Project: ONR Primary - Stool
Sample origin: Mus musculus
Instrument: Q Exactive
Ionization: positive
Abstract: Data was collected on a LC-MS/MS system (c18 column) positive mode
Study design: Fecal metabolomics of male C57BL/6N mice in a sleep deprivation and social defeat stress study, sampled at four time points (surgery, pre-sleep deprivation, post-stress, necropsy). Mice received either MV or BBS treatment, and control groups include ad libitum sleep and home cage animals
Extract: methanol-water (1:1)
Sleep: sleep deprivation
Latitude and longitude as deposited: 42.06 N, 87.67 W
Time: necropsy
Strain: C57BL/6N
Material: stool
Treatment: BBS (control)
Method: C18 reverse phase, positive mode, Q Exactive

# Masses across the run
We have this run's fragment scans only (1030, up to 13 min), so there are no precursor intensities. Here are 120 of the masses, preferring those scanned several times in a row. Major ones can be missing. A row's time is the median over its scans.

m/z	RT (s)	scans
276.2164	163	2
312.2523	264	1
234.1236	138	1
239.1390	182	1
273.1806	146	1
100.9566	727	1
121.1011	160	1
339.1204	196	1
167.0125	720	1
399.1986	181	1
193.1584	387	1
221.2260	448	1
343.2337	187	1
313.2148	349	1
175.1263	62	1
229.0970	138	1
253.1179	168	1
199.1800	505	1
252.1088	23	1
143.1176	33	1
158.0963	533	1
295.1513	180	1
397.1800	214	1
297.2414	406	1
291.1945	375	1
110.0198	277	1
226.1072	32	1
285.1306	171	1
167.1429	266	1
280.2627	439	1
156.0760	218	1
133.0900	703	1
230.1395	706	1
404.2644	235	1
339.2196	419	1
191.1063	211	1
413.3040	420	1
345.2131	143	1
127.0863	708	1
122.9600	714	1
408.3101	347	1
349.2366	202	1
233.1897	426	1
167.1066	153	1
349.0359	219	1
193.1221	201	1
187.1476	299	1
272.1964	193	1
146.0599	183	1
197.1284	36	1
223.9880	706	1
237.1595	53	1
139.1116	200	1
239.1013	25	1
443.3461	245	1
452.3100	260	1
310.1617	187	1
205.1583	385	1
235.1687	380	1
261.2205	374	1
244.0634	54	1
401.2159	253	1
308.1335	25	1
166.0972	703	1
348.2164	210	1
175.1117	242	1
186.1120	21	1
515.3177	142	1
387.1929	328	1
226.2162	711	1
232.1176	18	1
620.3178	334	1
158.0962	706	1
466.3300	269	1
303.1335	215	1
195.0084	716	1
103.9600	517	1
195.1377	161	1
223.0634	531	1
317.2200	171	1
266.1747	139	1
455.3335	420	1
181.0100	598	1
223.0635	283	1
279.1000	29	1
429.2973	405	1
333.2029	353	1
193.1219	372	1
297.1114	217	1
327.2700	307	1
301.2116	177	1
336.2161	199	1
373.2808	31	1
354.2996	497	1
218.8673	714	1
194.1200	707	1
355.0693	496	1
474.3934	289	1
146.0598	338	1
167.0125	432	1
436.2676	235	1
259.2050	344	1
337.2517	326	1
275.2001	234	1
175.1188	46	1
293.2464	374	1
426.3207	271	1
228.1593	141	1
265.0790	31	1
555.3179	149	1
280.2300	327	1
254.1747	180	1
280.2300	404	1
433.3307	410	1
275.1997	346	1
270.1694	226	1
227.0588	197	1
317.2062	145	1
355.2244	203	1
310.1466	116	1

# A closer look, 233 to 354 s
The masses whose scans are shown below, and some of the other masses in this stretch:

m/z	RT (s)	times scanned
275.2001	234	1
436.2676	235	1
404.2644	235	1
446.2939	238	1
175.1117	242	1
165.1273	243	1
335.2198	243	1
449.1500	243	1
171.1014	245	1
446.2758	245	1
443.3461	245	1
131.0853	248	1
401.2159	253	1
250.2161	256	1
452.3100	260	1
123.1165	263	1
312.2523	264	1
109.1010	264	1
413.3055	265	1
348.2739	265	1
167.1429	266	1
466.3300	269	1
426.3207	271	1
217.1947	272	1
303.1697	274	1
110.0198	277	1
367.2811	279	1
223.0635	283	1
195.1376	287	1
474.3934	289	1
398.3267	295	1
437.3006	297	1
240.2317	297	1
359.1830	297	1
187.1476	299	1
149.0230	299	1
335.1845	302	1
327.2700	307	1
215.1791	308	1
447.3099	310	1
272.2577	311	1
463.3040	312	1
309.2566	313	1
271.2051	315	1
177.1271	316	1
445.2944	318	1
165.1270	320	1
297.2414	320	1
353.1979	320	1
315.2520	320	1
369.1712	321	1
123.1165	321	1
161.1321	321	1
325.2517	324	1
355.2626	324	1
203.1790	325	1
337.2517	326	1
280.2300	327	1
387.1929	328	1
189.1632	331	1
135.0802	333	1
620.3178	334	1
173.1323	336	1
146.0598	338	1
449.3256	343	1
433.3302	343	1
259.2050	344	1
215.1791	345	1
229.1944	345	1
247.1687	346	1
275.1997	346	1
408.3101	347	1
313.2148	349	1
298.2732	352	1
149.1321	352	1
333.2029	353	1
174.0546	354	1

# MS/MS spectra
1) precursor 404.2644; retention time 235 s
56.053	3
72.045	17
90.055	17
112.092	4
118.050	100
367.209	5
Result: Best ion formula, uncertain: C20H38NO7+. Another ion of the same compound would help confirm this. Estimated probability 0.57.

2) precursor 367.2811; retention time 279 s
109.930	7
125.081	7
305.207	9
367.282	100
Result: Best ion formula, uncertain: C20H40NaO4+. Another ion of the same compound would help confirm this.

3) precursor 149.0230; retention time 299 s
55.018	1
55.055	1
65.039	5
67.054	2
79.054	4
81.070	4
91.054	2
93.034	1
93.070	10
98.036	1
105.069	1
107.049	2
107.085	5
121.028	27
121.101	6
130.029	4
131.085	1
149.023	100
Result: Ion formula C8H5O3+; adduct and structure open. Estimated probability 1.00.
Assigned peaks: 65.039 = C5H5+ loss of C3O3; 93.034 = C6H5O+ loss of C2O2; 121.028 = C7H5O2+ loss of CO; 149.023 = precursor

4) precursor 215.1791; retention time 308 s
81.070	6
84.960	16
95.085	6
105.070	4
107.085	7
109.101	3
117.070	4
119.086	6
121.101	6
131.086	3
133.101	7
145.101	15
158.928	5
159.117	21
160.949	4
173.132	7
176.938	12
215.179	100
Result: Ion formula C16H23+; adduct and structure open. Estimated probability 1.00.
Assigned peaks: 81.070 = C6H9+ loss of C10H14; 95.085 = C7H11+ loss of C9H12; 105.070 = C8H9+ loss of C8H14; 107.085 = C8H11+ loss of C8H12; 109.101 = C8H13+ loss of C8H10; 117.070 = C9H9+ loss of C7H14; 119.086 = C9H11+ loss of C7H12; 121.101 = C9H13+ loss of C7H10; 131.086 = C10H11+ loss of C6H12; 133.101 = C10H13+ loss of C6H10; 145.101 = C11H13+ loss of C5H10; 159.117 = C12H15+ loss of C4H8; 173.132 = C13H17+ loss of C3H6; 215.179 = precursor

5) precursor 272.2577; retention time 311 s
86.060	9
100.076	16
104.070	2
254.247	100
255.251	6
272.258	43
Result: Ion C16H34NO2+, likely [M+H]+ of C16H33NO2; structure open. Estimated probability 0.81.
Possible structures for C16H33NO2 [M+H]+ (probability): 0.11 CCCCCCCCCCCCN1CCOC(O)C1 (in silico); 0.89 other
Assigned peaks: 86.060 = C4H8NO+ loss of C12H26O; 100.076 = C5H10NO+ loss of C11H24O; 254.247 = C16H32NO+ loss of H2O; 272.258 = precursor

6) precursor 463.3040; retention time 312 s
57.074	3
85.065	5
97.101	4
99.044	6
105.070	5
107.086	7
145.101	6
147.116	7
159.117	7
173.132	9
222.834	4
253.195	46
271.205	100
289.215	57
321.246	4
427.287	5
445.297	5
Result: Ion formula C27H43O6+; adduct and structure open. Estimated probability 0.99.
Assigned peaks: 85.065 = C5H9O+; 99.044 = C5H7O2+; 105.070 = C8H9+; 107.086 = C8H11+; 145.101 = C11H13+; 147.116 = C11H15+; 159.117 = C12H15+; 173.132 = C13H17+; 253.195 = C19H25+; 271.205 = C19H27O+ loss of C8H16O5; 289.215 = C19H29O2+ loss of C8H14O4

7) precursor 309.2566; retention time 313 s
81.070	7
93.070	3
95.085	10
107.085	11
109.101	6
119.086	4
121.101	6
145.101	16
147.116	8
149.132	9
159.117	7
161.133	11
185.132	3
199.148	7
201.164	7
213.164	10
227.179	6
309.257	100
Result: Ion formula C23H33+; adduct and structure open. Another ion of the same compound would help confirm this. Estimated probability 0.94.
Assigned peaks: 81.070 = C6H9+; 93.070 = C7H9+; 95.085 = C7H11+; 107.085 = C8H11+; 109.101 = C8H13+; 119.086 = C9H11+ loss of C14H22; 121.101 = C9H13+ loss of C14H20; 145.101 = C11H13+ loss of C12H20; 147.116 = C11H15+ loss of C12H18; 149.132 = C11H17+ loss of C12H16; 159.117 = C12H15+ loss of C11H18; 161.133 = C12H17+ loss of C11H16; 185.132 = C14H17+ loss of C9H16; 199.148 = C15H19+ loss of C8H14; 201.164 = C15H21+ loss of C8H12; 213.164 = C16H21+ loss of C7H12; 227.179 = C17H23+ loss of C6H10; 309.257 = precursor

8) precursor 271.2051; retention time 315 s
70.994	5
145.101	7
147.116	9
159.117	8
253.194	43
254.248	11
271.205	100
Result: Ion formula C19H27O+; adduct and structure open. Estimated probability 1.00. Class: Steroids and steroid derivatives.
Possible structures for C19H26O [M+H]+ (probability): 0.12 CC12CCC3C(C=CC4=CCCCC43C)C1CCC2=O; 0.04 CC12C=CC=C1C1CC=C3CC(O)CCC3(C)C1CC2; 0.04 CC12CCC(O)CC1=CCC1C2CCC23CC2=CCC13; 0.03 CCC12CCC3=C4CCCC=C4CCC3C1CCC2=O; 0.77 other
Assigned peaks: 145.101 = C11H13+ loss of C8H14O; 147.116 = C11H15+ loss of C8H12O; 159.117 = C12H15+ loss of C7H12O; 253.194 = C19H25+ loss of H2O; 271.205 = precursor

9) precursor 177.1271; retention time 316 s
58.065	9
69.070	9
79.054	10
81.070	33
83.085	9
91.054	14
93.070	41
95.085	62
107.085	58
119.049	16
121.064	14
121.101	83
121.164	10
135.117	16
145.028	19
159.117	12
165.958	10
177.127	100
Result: Ion formula C12H17O+; adduct and structure open. Estimated probability 1.00.
Assigned peaks: 69.070 = C5H9+ loss of C7H8O; 79.054 = C6H7+ loss of C6H10O; 81.070 = C6H9+ loss of C6H8O; 83.085 = C6H11+ loss of C6H6O; 91.054 = C7H7+ loss of C5H10O; 93.070 = C7H9+ loss of C5H8O; 95.085 = C7H11+ loss of C5H6O; 107.085 = C8H11+ loss of C4H6O; 119.049 = C8H7O+ loss of C4H10; 121.064 = C8H9O+ loss of C4H8; 121.101 = C9H13+ loss of C3H4O; 135.117 = C10H15+ loss of C2H2O; 159.117 = C12H15+ loss of H2O; 177.127 = precursor

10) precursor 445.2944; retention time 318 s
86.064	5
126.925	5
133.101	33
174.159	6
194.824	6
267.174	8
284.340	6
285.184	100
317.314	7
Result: Ion formula C27H41O5+; adduct and structure open. Estimated probability 0.99.
Assigned peaks: 133.101 = C10H13+; 267.174 = C19H23O+ loss of C8H18O4; 285.184 = C19H25O2+ loss of C8H16O3

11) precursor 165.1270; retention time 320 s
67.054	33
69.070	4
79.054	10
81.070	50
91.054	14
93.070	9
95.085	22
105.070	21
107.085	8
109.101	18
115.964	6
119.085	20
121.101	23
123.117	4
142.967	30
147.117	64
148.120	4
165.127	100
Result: Ion formula C11H17O+; adduct and structure open. Estimated probability 1.00. Class: Organooxygen compounds.
Assigned peaks: 67.054 = C5H7+ loss of C6H10O; 69.070 = C5H9+ loss of C6H8O; 79.054 = C6H7+ loss of C5H10O; 81.070 = C6H9+ loss of C5H8O; 91.054 = C7H7+ loss of C4H10O; 93.070 = C7H9+ loss of C4H8O; 95.085 = C7H11+ loss of C4H6O; 105.070 = C8H9+ loss of C3H8O; 107.085 = C8H11+ loss of C3H6O; 109.101 = C8H13+ loss of C3H4O; 119.085 = C9H11+ loss of C2H6O; 121.101 = C9H13+ loss of C2H4O; 123.117 = C9H15+ loss of C2H2O; 147.117 = C11H15+ loss of H2O; 165.127 = precursor

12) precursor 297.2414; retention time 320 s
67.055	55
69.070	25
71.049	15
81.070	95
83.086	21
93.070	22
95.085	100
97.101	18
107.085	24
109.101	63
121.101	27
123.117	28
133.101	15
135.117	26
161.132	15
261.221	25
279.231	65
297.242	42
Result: Ion formula C18H33O3+; adduct and structure open. Estimated probability 1.00.
Assigned peaks: 67.055 = C5H7+; 69.070 = C5H9+; 71.049 = C4H7O+; 81.070 = C6H9+; 83.086 = C6H11+; 93.070 = C7H9+; 95.085 = C7H11+; 97.101 = C7H13+; 107.085 = C8H11+ loss of C10H22O3; 109.101 = C8H13+ loss of C10H20O3; 121.101 = C9H13+ loss of C9H20O3; 123.117 = C9H15+ loss of C9H18O3; 133.101 = C10H13+; 135.117 = C10H15+ loss of C8H18O3; 161.132 = C12H17+; 261.221 = C18H29O+ loss of 2 H2O; 279.231 = C18H31O2+ loss of H2O; 297.242 = precursor

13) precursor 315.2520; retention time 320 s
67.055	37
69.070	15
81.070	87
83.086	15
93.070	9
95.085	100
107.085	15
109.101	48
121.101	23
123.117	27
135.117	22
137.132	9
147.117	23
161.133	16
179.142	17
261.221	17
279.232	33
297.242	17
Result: Ion C18H35O4+, likely [M+H]+ of C18H34O4; structure open. Estimated probability 0.80.
Possible structures for C18H34O4 [M+H]+ (probability): 0.10 18-hydroxy-(9,10)-epoxy-octadecanoate, O=C(O)CCCCCCCC1OC1CCCCCCCCO; 0.90 other
Assigned peaks: 67.055 = C5H7+; 69.070 = C5H9+; 81.070 = C6H9+; 83.086 = C6H11+; 93.070 = C7H9+; 95.085 = C7H11+; 107.085 = C8H11+; 109.101 = C8H13+; 121.101 = C9H13+; 123.117 = C9H15+ loss of C9H20O4; 135.117 = C10H15+; 137.132 = C10H17+ loss of C8H18O4; 147.117 = C11H15+; 161.133 = C12H17+; 261.221 = C18H29O+ loss of 3 H2O; 279.232 = C18H31O2+ loss of 2 H2O; 297.242 = C18H33O3+ loss of H2O

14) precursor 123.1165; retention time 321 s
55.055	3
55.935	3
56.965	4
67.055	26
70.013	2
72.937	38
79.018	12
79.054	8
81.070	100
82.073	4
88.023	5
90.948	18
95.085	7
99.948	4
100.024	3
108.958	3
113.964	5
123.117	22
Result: Ion formula C9H15+; adduct and structure open. Estimated probability 1.00.
Assigned peaks: 67.055 = C5H7+ loss of C4H8; 79.054 = C6H7+ loss of C3H8; 81.070 = C6H9+ loss of C3H6; 95.085 = C7H11+ loss of C2H4; 123.117 = precursor

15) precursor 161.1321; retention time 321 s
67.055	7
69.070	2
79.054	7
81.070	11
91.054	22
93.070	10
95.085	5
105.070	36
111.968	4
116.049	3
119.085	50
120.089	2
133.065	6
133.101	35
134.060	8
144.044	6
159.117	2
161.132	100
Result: Ion formula C12H17+; adduct and structure open. Estimated probability 0.99.
Assigned peaks: 67.055 = C5H7+ loss of C7H10; 69.070 = C5H9+ loss of C7H8; 79.054 = C6H7+ loss of C6H10; 81.070 = C6H9+ loss of C6H8; 91.054 = C7H7+ loss of C5H10; 93.070 = C7H9+ loss of C5H8; 95.085 = C7H11+ loss of C5H6; 105.070 = C8H9+ loss of C4H8; 119.085 = C9H11+ loss of C3H6; 133.101 = C10H13+ loss of C2H4; 161.132 = precursor

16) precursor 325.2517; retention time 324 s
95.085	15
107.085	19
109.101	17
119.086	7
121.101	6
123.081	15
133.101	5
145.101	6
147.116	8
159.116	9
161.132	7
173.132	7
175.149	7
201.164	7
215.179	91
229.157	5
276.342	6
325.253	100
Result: Ion formula C23H33O+; adduct and structure open. Estimated probability 0.99.
Assigned peaks: 95.085 = C7H11+; 107.085 = C8H11+; 109.101 = C8H13+; 119.086 = C9H11+; 121.101 = C9H13+; 123.081 = C8H11O+; 133.101 = C10H13+ loss of C13H20O; 145.101 = C11H13+ loss of C12H20O; 147.116 = C11H15+ loss of C12H18O; 159.116 = C12H15+ loss of C11H18O; 161.132 = C12H17+ loss of C11H16O; 173.132 = C13H17+ loss of C10H16O; 201.164 = C15H21+ loss of C8H12O; 215.179 = C16H23+ loss of C7H10O; 229.157 = C16H21O+ loss of C7H12; 325.253 = precursor

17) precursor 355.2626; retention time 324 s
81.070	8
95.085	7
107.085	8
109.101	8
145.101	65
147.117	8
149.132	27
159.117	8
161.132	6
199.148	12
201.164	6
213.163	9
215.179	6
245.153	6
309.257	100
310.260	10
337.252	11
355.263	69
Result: Ion formula C24H35O2+; adduct and structure open. Estimated probability 1.00. Class: Steroids and steroid derivatives.
Assigned peaks: 81.070 = C6H9+; 95.085 = C7H11+; 107.085 = C8H11+; 109.101 = C8H13+; 145.101 = C11H13+; 147.117 = C11H15+; 149.132 = C11H17+; 159.117 = C12H15+ loss of C12H20O2; 161.132 = C12H17+ loss of C12H18O2; 199.148 = C15H19+ loss of C9H16O2; 201.164 = C15H21+ loss of C9H14O2; 213.163 = C16H21+ loss of C8H14O2; 215.179 = C16H23+ loss of C8H12O2; 245.153 = C16H21O2+ loss of C8H14; 309.257 = C23H33+ loss of CH2O2; 337.252 = C24H33O+ loss of H2O; 355.263 = precursor

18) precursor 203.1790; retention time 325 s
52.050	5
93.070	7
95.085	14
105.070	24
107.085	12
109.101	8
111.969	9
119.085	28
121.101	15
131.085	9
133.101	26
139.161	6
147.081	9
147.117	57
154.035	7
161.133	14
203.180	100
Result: Ion formula C15H23+; adduct and structure open. Estimated probability 1.00.
Assigned peaks: 93.070 = C7H9+ loss of C8H14; 95.085 = C7H11+ loss of C8H12; 105.070 = C8H9+ loss of C7H14; 107.085 = C8H11+ loss of C7H12; 109.101 = C8H13+ loss of C7H10; 119.085 = C9H11+ loss of C6H12; 121.101 = C9H13+ loss of C6H10; 131.085 = C10H11+ loss of C5H12; 133.101 = C10H13+ loss of C5H10; 147.117 = C11H15+ loss of C4H8; 161.133 = C12H17+ loss of C3H6; 203.180 = precursor

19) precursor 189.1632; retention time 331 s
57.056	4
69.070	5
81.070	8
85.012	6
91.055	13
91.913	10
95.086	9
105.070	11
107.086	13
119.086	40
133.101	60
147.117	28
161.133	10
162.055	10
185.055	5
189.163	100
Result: Ion formula C14H21+; adduct and structure open. Estimated probability 1.00.
Possible structures for C14H22O [M+H-H2O]+ (probability): 0.08 C=C(C)C1CCC2(C)CCC(O)C=C2C1; 0.03 CC1=CC2(C=CC(C)O2)C(C(C)C)CC1; 0.03 7,7-dimethyl-6-methylidenetricyclo[6.2.1.01,5]undecan-3-ol, C=C1C2CC(O)CC23CCC(C3)C1(C)C; 0.86 other
Assigned peaks: 69.070 = C5H9+ loss of C9H12; 81.070 = C6H9+ loss of C8H12; 91.055 = C7H7+ loss of C7H14; 95.086 = C7H11+ loss of C7H10; 105.070 = C8H9+ loss of C6H12; 107.086 = C8H11+ loss of C6H10; 119.086 = C9H11+ loss of C5H10; 133.101 = C10H13+ loss of C4H8; 147.117 = C11H15+ loss of C3H6; 161.133 = C12H17+ loss of C2H4; 189.163 = precursor

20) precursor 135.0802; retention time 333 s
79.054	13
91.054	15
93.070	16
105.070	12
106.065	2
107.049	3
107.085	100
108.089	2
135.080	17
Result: Ion formula C9H11O+; adduct and structure open. Estimated probability 1.00.
Assigned peaks: 79.054 = C6H7+ loss of C3H4O; 91.054 = C7H7+ loss of C2H4O; 93.070 = C7H9+ loss of C2H2O; 105.070 = C8H9+ loss of CH2O; 107.085 = C8H11+ loss of CO; 135.080 = precursor

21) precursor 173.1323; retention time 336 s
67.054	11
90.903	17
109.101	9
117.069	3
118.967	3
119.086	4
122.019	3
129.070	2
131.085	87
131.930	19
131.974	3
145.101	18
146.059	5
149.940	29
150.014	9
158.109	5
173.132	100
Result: Ion formula C13H17+; adduct and structure open. Estimated probability 0.99.
Possible structures for C13H18O [M+H-H2O]+ (probability): 0.10 4,6,7-trimethyl-1,2,3,4-tetrahydronaphthalen-1-ol, Cc1cc2c(cc1C)C(O)CCC2C; 0.04 2,2,4,7-tetramethyl-1,3-dihydroinden-1-ol, Cc1ccc(C)c2c1CC(C)(C)C2O; 0.86 other
Assigned peaks: 67.054 = C5H7+ loss of C8H10; 109.101 = C8H13+ loss of C5H4; 119.086 = C9H11+ loss of C4H6; 131.085 = C10H11+ loss of C3H6; 145.101 = C11H13+ loss of C2H4; 173.132 = precursor

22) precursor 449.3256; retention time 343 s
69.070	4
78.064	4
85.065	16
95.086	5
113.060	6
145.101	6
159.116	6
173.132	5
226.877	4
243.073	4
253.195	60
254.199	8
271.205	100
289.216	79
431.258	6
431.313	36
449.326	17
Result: Ion C27H45O5+, likely [M+H]+ of C27H44O5; structure open. Estimated probability 0.96. Class: Steroids and steroid derivatives.
Assigned peaks: 85.065 = C5H9O+; 95.086 = C7H11+; 113.060 = C6H9O2+; 145.101 = C11H13+; 159.116 = C12H15+; 173.132 = C13H17+; 271.205 = C19H27O+ loss of C8H18O4; 289.216 = C19H29O2+ loss of C8H16O3; 449.326 = precursor

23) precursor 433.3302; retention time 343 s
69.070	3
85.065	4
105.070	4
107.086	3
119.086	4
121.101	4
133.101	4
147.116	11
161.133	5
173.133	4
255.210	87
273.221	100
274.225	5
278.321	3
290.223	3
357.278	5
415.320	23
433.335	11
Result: Ion formula C27H45O4+; adduct and structure open. Estimated probability 1.00.
Assigned peaks: 85.065 = C5H9O+; 119.086 = C9H11+; 121.101 = C9H13+; 133.101 = C10H13+; 147.116 = C11H15+; 161.133 = C12H17+; 255.210 = C19H27+ loss of C8H18O4; 273.221 = C19H29O+ loss of C8H16O3; 357.278 = C24H37O2+ loss of C3H8O2; 415.320 = C27H43O3+ loss of H2O; 433.335 = precursor

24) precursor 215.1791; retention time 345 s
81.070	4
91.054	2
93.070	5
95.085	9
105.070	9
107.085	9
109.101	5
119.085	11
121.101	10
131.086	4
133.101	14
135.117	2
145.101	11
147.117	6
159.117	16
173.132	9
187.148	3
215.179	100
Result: Ion formula C16H23+; adduct and structure open. Estimated probability 1.00.
Assigned peaks: 81.070 = C6H9+ loss of C10H14; 91.054 = C7H7+ loss of C9H16; 93.070 = C7H9+ loss of C9H14; 95.085 = C7H11+ loss of C9H12; 105.070 = C8H9+ loss of C8H14; 107.085 = C8H11+ loss of C8H12; 109.101 = C8H13+ loss of C8H10; 119.085 = C9H11+ loss of C7H12; 121.101 = C9H13+ loss of C7H10; 131.086 = C10H11+ loss of C6H12; 133.101 = C10H13+ loss of C6H10; 135.117 = C10H15+ loss of C6H8; 145.101 = C11H13+ loss of C5H10; 147.117 = C11H15+ loss of C5H8; 159.117 = C12H15+ loss of C4H8; 173.132 = C13H17+ loss of C3H6; 187.148 = C14H19+ loss of C2H4; 215.179 = precursor

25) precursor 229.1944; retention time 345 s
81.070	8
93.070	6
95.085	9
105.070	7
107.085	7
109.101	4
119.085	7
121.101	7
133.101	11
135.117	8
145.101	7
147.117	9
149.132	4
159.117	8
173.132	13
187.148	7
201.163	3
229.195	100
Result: Ion formula C17H25+; adduct and structure open. Estimated probability 0.99.
Assigned peaks: 81.070 = C6H9+ loss of C11H16; 93.070 = C7H9+ loss of C10H16; 95.085 = C7H11+ loss of C10H14; 105.070 = C8H9+ loss of C9H16; 107.085 = C8H11+ loss of C9H14; 109.101 = C8H13+ loss of C9H12; 119.085 = C9H11+ loss of C8H14; 121.101 = C9H13+ loss of C8H12; 133.101 = C10H13+ loss of C7H12; 135.117 = C10H15+ loss of C7H10; 145.101 = C11H13+ loss of C6H12; 147.117 = C11H15+ loss of C6H10; 149.132 = C11H17+ loss of C6H8; 159.117 = C12H15+ loss of C5H10; 173.132 = C13H17+ loss of C4H8; 187.148 = C14H19+ loss of C3H6; 201.163 = C15H21+ loss of C2H4; 229.195 = precursor

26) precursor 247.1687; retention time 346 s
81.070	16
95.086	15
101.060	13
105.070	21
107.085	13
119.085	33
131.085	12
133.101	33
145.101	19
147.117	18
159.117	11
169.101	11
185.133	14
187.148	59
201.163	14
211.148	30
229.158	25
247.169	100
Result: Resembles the [M+H-H2O]+ spectrum of 7-methylidene-10-oxo-4-propan-2-ylundec-5-enoic acid (C=C(C=CC(CCC(=O)O)C(C)C)CCC(C)=O, m/z 235.1693); the precursor differs by +C. Ion formula C16H23O2+. The scaffold is a hypothesis.
Assigned peaks: 81.070 = C6H9+ loss of C10H14O2; 95.086 = C7H11+ loss of C9H12O2; 101.060 = C5H9O2+ loss of C11H14; 105.070 = C8H9+ loss of C8H14O2; 107.085 = C8H11+ loss of C8H12O2; 119.085 = C9H11+ loss of C7H12O2; 131.085 = C10H11+ loss of C6H12O2; 133.101 = C10H13+ loss of C6H10O2; 145.101 = C11H13+ loss of C5H10O2; 147.117 = C11H15+ loss of C5H8O2; 159.117 = C12H15+ loss of C4H8O2; 169.101 = C13H13+; 185.133 = C14H17+ loss of C2H6O2; 187.148 = C14H19+ loss of C2H4O2; 211.148 = C16H19+ loss of 2 H2O; 229.158 = C16H21O+ loss of H2O; 247.169 = precursor

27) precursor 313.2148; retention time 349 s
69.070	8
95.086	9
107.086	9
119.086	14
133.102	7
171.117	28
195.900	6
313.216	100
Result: Ion formula C21H29O2+; adduct and structure open. Estimated probability 0.97.
Assigned peaks: 69.070 = C5H9+; 95.086 = C7H11+; 107.086 = C8H11+; 119.086 = C9H11+ loss of C12H18O2; 133.102 = C10H13+ loss of C11H16O2; 171.117 = C13H15+ loss of C8H14O2; 313.216 = precursor

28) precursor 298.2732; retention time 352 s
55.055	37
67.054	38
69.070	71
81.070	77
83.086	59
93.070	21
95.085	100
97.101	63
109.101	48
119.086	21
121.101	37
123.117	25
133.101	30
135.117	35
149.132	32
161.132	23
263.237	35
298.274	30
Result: Ion formula C18H36NO2+; adduct and structure open. Estimated probability 1.00.
Assigned peaks: 55.055 = C4H7+; 67.054 = C5H7+; 69.070 = C5H9+; 81.070 = C6H9+; 83.086 = C6H11+; 93.070 = C7H9+; 95.085 = C7H11+; 97.101 = C7H13+; 109.101 = C8H13+ loss of C10H23NO2; 119.086 = C9H11+; 121.101 = C9H13+; 123.117 = C9H15+ loss of C9H21NO2; 133.101 = C10H13+; 135.117 = C10H15+; 149.132 = C11H17+; 161.132 = C12H17+; 263.237 = C18H31O+ loss of H2O + NH3; 298.274 = precursor

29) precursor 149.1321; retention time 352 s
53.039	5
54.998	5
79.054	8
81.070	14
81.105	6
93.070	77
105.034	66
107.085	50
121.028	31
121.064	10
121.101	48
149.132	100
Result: Ion formula C11H17+; adduct and structure open. Estimated probability 1.00.
Assigned peaks: 53.039 = C4H5+ loss of C7H12; 79.054 = C6H7+ loss of C5H10; 81.070 = C6H9+ loss of C5H8; 93.070 = C7H9+ loss of C4H8; 107.085 = C8H11+ loss of C3H6; 121.101 = C9H13+ loss of C2H4; 149.132 = precursor

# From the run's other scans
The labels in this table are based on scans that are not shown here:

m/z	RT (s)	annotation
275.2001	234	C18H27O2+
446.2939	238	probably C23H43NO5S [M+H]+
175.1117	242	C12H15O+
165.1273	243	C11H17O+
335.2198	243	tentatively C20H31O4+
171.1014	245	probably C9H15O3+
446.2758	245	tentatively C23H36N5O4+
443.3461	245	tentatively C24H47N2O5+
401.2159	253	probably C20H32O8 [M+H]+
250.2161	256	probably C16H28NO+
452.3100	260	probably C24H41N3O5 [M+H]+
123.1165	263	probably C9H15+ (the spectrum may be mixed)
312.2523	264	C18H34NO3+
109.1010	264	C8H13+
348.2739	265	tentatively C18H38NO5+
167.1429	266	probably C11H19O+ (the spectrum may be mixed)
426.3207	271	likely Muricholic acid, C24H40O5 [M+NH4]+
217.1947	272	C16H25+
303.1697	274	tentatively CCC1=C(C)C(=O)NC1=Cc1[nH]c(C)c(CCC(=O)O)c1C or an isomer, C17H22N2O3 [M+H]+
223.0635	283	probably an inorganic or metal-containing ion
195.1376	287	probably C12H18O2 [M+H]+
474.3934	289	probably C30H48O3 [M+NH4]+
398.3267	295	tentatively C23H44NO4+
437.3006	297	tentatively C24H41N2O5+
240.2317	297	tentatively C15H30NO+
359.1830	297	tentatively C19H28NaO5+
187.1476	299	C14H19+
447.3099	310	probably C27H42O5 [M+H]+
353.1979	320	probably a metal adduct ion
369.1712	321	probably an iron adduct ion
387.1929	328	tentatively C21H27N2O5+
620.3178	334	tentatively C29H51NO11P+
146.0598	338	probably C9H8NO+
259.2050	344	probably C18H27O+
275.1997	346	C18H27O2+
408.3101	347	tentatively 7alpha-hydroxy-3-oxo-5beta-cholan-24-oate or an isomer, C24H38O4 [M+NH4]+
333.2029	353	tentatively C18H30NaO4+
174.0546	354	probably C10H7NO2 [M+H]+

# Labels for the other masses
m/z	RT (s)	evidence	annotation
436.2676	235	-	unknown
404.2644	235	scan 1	tentatively C20H38NO7+
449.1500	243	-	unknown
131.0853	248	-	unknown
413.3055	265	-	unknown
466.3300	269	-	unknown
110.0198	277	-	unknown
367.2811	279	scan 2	tentatively C20H40NaO4+
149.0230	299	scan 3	C8H5O3+
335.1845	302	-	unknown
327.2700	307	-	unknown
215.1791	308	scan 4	C16H23+
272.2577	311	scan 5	probably C16H33NO2 [M+H]+
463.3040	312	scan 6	C27H43O6+
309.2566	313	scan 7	probably C23H33+
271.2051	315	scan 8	C19H27O+
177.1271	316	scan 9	C12H17O+
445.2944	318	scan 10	C27H41O5+
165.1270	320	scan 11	C11H17O+
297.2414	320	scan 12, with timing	probably [M+H-H2O]+ of the molecule that gives 315.2520 (C18H34O4)
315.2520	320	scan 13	probably C18H34O4 [M+H]+
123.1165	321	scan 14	C9H15+
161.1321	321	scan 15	C12H17+
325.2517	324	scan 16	C23H33O+
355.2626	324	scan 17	C24H35O2+
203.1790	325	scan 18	C15H23+
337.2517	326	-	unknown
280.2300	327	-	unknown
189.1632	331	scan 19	C14H21+
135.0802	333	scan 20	C9H11O+
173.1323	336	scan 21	C13H17+
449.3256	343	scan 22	probably C27H44O5 [M+H]+
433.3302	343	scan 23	C27H45O4+
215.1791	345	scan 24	C16H23+
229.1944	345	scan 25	C17H25+
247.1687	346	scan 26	C16H23O2+
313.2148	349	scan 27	C21H29O2+
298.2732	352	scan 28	C18H36NO2+
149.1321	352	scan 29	C11H17+

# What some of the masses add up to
- At 320 s, 2 masses probably come from one molecule, C18H34O4: 315.2520 [M+H]+ and 297.2414 [M+H-H2O]+.